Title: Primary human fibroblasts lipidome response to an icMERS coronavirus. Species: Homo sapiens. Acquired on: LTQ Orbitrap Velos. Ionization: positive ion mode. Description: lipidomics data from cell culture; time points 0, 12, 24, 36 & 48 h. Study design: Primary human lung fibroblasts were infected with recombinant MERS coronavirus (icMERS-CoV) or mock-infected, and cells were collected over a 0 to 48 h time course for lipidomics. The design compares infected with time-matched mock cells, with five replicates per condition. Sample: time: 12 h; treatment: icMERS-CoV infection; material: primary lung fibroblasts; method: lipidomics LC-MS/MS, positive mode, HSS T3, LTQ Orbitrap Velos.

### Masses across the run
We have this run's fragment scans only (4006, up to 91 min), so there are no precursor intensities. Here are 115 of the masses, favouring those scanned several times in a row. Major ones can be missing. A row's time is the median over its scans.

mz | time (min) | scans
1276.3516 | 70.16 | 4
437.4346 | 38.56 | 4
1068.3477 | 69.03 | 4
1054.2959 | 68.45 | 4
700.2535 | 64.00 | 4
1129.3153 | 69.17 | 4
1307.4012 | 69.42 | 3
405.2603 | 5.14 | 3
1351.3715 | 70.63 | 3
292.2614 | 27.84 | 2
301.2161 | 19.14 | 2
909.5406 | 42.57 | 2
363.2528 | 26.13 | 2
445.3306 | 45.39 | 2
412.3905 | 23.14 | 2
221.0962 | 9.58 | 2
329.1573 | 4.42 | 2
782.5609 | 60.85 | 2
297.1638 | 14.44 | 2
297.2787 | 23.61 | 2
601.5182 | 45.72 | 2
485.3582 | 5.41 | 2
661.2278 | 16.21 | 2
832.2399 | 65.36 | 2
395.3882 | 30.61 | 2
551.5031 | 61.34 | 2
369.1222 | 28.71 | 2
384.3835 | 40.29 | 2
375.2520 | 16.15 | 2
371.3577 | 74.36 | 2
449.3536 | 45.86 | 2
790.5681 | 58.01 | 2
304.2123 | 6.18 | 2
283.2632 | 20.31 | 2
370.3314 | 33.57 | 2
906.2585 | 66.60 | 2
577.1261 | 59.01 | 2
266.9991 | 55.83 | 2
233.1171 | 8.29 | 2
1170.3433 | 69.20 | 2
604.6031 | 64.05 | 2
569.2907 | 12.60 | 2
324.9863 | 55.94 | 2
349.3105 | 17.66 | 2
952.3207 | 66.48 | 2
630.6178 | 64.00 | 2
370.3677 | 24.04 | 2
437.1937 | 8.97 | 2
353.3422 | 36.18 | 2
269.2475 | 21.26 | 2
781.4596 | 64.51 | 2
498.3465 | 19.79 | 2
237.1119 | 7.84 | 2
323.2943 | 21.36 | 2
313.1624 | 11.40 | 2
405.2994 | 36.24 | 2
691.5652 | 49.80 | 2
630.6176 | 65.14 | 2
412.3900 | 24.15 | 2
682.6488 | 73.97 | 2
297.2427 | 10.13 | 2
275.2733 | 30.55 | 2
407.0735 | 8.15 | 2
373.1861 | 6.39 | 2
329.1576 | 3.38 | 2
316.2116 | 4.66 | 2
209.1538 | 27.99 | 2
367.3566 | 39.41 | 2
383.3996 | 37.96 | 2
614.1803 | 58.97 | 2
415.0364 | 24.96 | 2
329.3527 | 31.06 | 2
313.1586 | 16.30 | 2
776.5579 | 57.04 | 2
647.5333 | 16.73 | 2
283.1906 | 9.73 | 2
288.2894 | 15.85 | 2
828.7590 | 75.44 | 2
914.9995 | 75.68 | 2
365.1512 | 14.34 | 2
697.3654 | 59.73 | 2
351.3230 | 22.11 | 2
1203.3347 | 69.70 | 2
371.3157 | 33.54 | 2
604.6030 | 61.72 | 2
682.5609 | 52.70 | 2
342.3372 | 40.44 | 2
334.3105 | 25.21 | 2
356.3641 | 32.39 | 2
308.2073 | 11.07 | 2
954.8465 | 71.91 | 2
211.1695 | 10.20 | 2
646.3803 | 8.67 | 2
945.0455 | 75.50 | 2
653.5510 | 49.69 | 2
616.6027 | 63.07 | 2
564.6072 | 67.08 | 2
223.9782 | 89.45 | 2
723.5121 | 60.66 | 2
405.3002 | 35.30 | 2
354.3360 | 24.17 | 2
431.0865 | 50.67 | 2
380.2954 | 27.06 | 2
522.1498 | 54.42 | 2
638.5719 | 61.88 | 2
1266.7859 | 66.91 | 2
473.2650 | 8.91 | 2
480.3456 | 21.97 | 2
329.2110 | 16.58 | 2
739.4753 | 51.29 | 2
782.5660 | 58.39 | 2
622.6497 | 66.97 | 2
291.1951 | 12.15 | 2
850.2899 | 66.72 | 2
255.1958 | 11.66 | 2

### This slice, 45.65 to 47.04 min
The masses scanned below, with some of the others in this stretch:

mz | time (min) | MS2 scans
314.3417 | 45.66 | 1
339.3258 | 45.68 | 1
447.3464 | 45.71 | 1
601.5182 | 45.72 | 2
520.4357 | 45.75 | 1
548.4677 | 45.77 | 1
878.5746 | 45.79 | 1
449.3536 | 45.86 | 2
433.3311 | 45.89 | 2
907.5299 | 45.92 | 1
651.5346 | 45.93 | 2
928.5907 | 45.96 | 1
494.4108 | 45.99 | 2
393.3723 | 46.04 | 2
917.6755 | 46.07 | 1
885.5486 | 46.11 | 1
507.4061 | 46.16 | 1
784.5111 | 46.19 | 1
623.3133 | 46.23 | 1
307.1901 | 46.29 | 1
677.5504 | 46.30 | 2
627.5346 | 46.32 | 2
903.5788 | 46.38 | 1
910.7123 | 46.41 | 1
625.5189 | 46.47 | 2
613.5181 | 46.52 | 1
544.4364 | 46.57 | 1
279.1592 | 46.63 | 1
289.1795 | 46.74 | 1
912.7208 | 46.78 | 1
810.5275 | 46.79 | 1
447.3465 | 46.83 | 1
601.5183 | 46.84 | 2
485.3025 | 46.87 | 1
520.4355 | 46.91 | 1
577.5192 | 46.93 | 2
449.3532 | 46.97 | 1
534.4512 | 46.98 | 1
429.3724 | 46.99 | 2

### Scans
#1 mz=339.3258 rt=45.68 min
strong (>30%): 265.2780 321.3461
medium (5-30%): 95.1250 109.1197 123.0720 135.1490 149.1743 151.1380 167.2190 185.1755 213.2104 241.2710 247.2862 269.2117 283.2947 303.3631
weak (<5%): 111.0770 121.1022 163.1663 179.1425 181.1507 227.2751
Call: Ion formula probably C22H43O2+. Some main peaks are unassigned, so the spectrum may be mixed.

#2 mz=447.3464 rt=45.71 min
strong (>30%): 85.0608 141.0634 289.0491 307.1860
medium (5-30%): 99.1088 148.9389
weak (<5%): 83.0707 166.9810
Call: C28H47O4+; most likely C28H46O4 as [M+H]+. No structure assigned. Some main peaks are unassigned, so the spectrum may be mixed.

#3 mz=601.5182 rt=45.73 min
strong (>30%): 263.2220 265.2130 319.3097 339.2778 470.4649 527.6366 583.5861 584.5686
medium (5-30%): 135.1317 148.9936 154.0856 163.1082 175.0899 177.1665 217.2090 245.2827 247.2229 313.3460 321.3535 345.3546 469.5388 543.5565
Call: Ion formula probably C39H69O4+. This scan alone may not settle the call. Some main peaks are unassigned, so the spectrum may be mixed.

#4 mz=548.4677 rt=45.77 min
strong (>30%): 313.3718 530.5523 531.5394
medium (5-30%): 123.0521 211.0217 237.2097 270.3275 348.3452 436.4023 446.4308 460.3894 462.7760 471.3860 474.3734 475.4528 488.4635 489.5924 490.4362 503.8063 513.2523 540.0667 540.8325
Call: Ion formula probably C34H62NO4+. This scan alone may not settle the call.

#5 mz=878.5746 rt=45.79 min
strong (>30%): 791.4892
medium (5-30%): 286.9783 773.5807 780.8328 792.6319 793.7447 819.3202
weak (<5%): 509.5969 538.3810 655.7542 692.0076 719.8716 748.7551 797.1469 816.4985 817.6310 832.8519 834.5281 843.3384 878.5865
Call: Ion formula probably C45H85NO13P+. This ion alone may not settle the call.

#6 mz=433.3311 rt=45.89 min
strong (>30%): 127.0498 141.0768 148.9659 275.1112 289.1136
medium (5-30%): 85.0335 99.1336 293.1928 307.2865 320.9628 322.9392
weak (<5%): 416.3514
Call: The ion is C27H45O4+. This scan alone may not settle the call. Some main peaks are unassigned, so the spectrum may be mixed.

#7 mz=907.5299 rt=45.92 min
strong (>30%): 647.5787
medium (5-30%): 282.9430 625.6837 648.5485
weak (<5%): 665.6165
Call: C47H81NaO13P+; most likely C47H81O13P as [M+Na]+. No structure assigned. Likely class: Glycerophospholipids. This scan alone may not settle the call.
Annotated peaks: 647.5787 = C45H75O2+

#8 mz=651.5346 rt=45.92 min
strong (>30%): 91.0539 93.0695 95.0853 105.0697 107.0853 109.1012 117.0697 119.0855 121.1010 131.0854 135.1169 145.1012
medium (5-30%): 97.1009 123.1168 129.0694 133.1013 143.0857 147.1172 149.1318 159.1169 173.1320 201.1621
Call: C43H71O4+; most likely C43H72O5 as [M+H-H2O]+. No structure assigned. Likely class: Glycerolipids.
Annotated peaks: 91.0539 = C7H7+; 93.0695 = C7H9+; 95.0853 = C7H11+; 97.1009 = C7H13+; 105.0697 = C8H9+; 107.0853 = C8H11+; 109.1012 = C8H13+; 117.0697 = C9H9+; 119.0855 = C9H11+; 121.1010 = C9H13+; 123.1168 = C9H15+; 129.0694 = C10H9+; 131.0854 = C10H11+; 133.1013 = C10H13+; 135.1169 = C10H15+; 143.0857 = C11H11+; 145.1012 = C11H13+; 147.1172 = C11H15+; 149.1318 = C11H17+; 159.1169 = C12H15+; 173.1320 = C13H17+

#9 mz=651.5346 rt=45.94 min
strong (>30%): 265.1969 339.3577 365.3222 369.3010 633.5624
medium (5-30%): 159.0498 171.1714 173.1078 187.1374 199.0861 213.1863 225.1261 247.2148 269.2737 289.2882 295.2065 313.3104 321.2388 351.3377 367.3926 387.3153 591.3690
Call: The ion is C43H71O4+. This scan alone may not settle the call.

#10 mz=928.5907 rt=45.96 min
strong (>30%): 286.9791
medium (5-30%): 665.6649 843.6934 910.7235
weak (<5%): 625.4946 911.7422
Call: Ion formula probably C49H87NO13P+.
Annotated peaks: 286.9791 = C6H8O11P+

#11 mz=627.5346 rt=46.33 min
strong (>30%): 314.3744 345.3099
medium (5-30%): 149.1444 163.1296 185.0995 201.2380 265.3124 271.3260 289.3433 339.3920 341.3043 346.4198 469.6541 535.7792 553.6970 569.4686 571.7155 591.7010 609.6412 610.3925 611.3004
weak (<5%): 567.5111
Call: Ion formula probably C41H71O4+. This scan alone may not settle the call. Some main peaks are unassigned, so the spectrum may be mixed.

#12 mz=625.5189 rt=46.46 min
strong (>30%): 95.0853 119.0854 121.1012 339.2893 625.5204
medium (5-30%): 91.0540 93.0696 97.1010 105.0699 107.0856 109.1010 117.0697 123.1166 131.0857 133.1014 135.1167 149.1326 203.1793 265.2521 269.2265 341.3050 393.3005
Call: C41H69O4+; most likely C41H70O5 as [M+H-H2O]+. No structure assigned. Likely class: Glycerolipids.
Annotated peaks: 91.0540 = C7H7+; 93.0696 = C7H9+; 95.0853 = C7H11+; 97.1010 = C7H13+; 105.0699 = C8H9+; 107.0856 = C8H11+; 109.1010 = C8H13+; 117.0697 = C9H9+; 119.0854 = C9H11+; 121.1012 = C9H13+; 123.1166 = C9H15+; 131.0857 = C10H11+; 133.1014 = C10H13+; 135.1167 = C10H15+; 149.1326 = C11H17+; 203.1793 = C15H23+; 265.2521 = C18H33O+; 269.2265 = C20H29+; 339.2893 = C21H39O3+; 341.3050 = C21H41O3+; 393.3005 = C24H41O4+; 625.5204 = precursor

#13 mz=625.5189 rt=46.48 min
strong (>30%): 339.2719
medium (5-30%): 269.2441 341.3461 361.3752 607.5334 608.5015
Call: The ion is C41H69O4+. This scan alone may not settle the call. Some main peaks are unassigned, so the spectrum may be mixed.

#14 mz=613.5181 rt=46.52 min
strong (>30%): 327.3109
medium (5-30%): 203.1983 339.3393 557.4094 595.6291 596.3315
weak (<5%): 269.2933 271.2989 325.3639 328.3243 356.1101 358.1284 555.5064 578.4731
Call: Ion formula probably C40H69O4+. Some main peaks are unassigned, so the spectrum may be mixed.

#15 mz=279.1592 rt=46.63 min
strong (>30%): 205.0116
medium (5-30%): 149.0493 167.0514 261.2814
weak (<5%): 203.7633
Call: The ion is C16H23O4+. This scan alone may not settle the call. Some main peaks are unassigned, so the spectrum may be mixed.

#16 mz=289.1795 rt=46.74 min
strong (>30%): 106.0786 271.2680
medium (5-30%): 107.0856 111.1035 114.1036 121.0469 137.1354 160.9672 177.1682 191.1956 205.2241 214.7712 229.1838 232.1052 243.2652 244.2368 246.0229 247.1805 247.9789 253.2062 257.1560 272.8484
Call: The ion is C18H25O3+. This scan alone may not settle the call. Some main peaks are unassigned, so the spectrum may be mixed.

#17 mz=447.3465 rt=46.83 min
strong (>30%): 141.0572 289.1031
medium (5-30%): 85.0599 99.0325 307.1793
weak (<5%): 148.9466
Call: Ion formula probably C28H47O4+. This scan alone may not settle the call. Some main peaks are unassigned, so the spectrum may be mixed.

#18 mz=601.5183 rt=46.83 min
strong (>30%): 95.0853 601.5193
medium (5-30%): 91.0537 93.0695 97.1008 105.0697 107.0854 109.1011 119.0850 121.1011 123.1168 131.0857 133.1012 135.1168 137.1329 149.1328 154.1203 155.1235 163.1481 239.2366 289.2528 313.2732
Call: C39H69O4+; most likely C39H70O5 as [M+H-H2O]+. No structure assigned. Likely class: Glycerolipids.
Annotated peaks: 91.0537 = C7H7+; 93.0695 = C7H9+; 95.0853 = C7H11+; 97.1008 = C7H13+; 105.0697 = C8H9+; 107.0854 = C8H11+; 109.1011 = C8H13+; 119.0850 = C9H11+; 121.1011 = C9H13+; 123.1168 = C9H15+; 131.0857 = C10H11+; 133.1012 = C10H13+; 135.1168 = C10H15+; 137.1329 = C10H17+; 149.1328 = C11H17+; 163.1481 = C12H19+; 239.2366 = C16H31O+; 289.2528 = C20H33O+; 313.2732 = C19H37O3+; 601.5193 = precursor

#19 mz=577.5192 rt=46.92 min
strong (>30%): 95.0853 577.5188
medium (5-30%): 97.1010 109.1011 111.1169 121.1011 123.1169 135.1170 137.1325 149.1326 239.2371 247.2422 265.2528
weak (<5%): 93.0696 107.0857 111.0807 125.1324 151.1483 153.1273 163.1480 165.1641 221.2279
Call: The ion is C37H69O4+. Likely class: Glycerolipids.
Annotated peaks: 93.0696 = C7H9+; 95.0853 = C7H11+; 97.1010 = C7H13+; 107.0857 = C8H11+; 109.1011 = C8H13+; 111.0807 = C7H11O+; 111.1169 = C8H15+; 121.1011 = C9H13+; 123.1169 = C9H15+; 125.1324 = C9H17+; 135.1170 = C10H15+; 137.1325 = C10H17+; 149.1326 = C11H17+; 151.1483 = C11H19+; 153.1273 = C10H17O+; 163.1480 = C12H19+; 165.1641 = C12H21+; 239.2371 = C16H31O+; 247.2422 = C18H31+; 265.2528 = C18H33O+; 577.5188 = precursor

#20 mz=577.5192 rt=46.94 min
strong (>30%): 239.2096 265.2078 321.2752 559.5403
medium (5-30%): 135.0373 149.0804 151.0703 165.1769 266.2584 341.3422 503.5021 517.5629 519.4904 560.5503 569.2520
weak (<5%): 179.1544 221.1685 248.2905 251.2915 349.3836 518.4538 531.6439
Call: Ion formula probably C37H69O4+. Some main peaks are unassigned, so the spectrum may be mixed.

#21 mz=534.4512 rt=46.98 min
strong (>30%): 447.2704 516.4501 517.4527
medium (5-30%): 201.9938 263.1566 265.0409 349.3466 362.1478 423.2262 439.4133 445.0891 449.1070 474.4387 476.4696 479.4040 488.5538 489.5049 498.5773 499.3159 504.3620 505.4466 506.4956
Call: The ion is C33H60NO4+. This scan alone may not settle the call. Some main peaks are unassigned, so the spectrum may be mixed.

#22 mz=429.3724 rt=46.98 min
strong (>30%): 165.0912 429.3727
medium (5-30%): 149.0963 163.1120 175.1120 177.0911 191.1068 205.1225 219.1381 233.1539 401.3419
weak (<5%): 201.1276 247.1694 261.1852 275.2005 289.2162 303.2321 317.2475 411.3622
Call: The ion is C29H49O2+. Likely class: Prenol lipids.
Annotated peaks: 149.0963 = C10H13O+; 163.1120 = C11H15O+; 165.0912 = C10H13O2+; 175.1120 = C12H15O+; 177.0911 = C11H13O2+; 191.1068 = C12H15O2+; 205.1225 = C13H17O2+; 219.1381 = C14H19O2+; 233.1539 = C15H21O2+; 275.2005 = C18H27O2+; 289.2162 = C19H29O2+; 303.2321 = C20H31O2+; 401.3419 = C27H45O2+ (loss of C2H4); 411.3622 = C29H47O+ (loss of H2O); 429.3727 = precursor

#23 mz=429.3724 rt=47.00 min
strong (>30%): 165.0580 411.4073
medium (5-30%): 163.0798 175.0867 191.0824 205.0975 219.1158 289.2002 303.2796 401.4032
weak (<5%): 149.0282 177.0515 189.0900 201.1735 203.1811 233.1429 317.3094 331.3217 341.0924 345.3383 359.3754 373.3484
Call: The ion is C29H49O2+. This scan alone may not settle the call. Some main peaks are unassigned, so the spectrum may be mixed.

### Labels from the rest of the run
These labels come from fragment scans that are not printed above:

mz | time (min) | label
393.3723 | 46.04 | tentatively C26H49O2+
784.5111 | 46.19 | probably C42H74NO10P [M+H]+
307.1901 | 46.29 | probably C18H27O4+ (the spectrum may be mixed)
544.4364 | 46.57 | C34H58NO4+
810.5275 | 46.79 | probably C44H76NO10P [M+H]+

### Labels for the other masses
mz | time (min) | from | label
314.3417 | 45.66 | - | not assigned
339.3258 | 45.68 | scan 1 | tentatively C22H43O2+ (the spectrum may be mixed)
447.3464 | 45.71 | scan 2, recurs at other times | probably C28H46O4 [M+H]+ (the spectrum may be mixed) (perhaps background, or a peak's tail)
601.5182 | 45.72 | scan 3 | tentatively C39H69O4+ (the spectrum may be mixed)
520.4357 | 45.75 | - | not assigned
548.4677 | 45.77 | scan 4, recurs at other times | tentatively C34H62NO4+ (perhaps background, or a peak's tail)
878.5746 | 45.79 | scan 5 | tentatively C45H85NO13P+
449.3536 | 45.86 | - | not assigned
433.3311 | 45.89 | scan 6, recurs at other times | probably C27H45O4+ (the spectrum may be mixed) (perhaps background, or a peak's tail)
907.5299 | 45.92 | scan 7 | probably C47H81O13P [M+Na]+
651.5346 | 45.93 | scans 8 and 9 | probably C43H72O5 [M+H-H2O]+
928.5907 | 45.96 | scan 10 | tentatively C49H87NO13P+
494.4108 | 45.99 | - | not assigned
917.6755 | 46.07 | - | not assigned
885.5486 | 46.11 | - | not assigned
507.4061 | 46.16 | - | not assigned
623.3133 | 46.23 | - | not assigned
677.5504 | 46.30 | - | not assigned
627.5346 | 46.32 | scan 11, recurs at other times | tentatively C41H71O4+ (the spectrum may be mixed) (perhaps background, or a peak's tail)
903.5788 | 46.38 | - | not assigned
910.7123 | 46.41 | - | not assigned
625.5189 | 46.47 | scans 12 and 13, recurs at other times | probably C41H70O5 [M+H-H2O]+ (perhaps background, or a peak's tail)
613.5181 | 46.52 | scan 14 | tentatively C40H69O4+ (the spectrum may be mixed)
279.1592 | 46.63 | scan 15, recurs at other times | probably C16H23O4+ (the spectrum may be mixed) (perhaps background, or a peak's tail)
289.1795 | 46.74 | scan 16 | probably C18H25O3+ (the spectrum may be mixed)
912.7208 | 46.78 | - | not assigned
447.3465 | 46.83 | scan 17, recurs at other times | tentatively C28H47O4+ (the spectrum may be mixed) (perhaps background, or a peak's tail)
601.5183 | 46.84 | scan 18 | probably C39H70O5 [M+H-H2O]+
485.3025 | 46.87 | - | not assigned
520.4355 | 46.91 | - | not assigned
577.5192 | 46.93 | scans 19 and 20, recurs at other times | C37H69O4+ (perhaps background, or a peak's tail)
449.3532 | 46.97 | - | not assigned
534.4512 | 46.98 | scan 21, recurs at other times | probably C33H60NO4+ (the spectrum may be mixed) (perhaps background, or a peak's tail)
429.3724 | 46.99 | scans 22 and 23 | C29H49O2+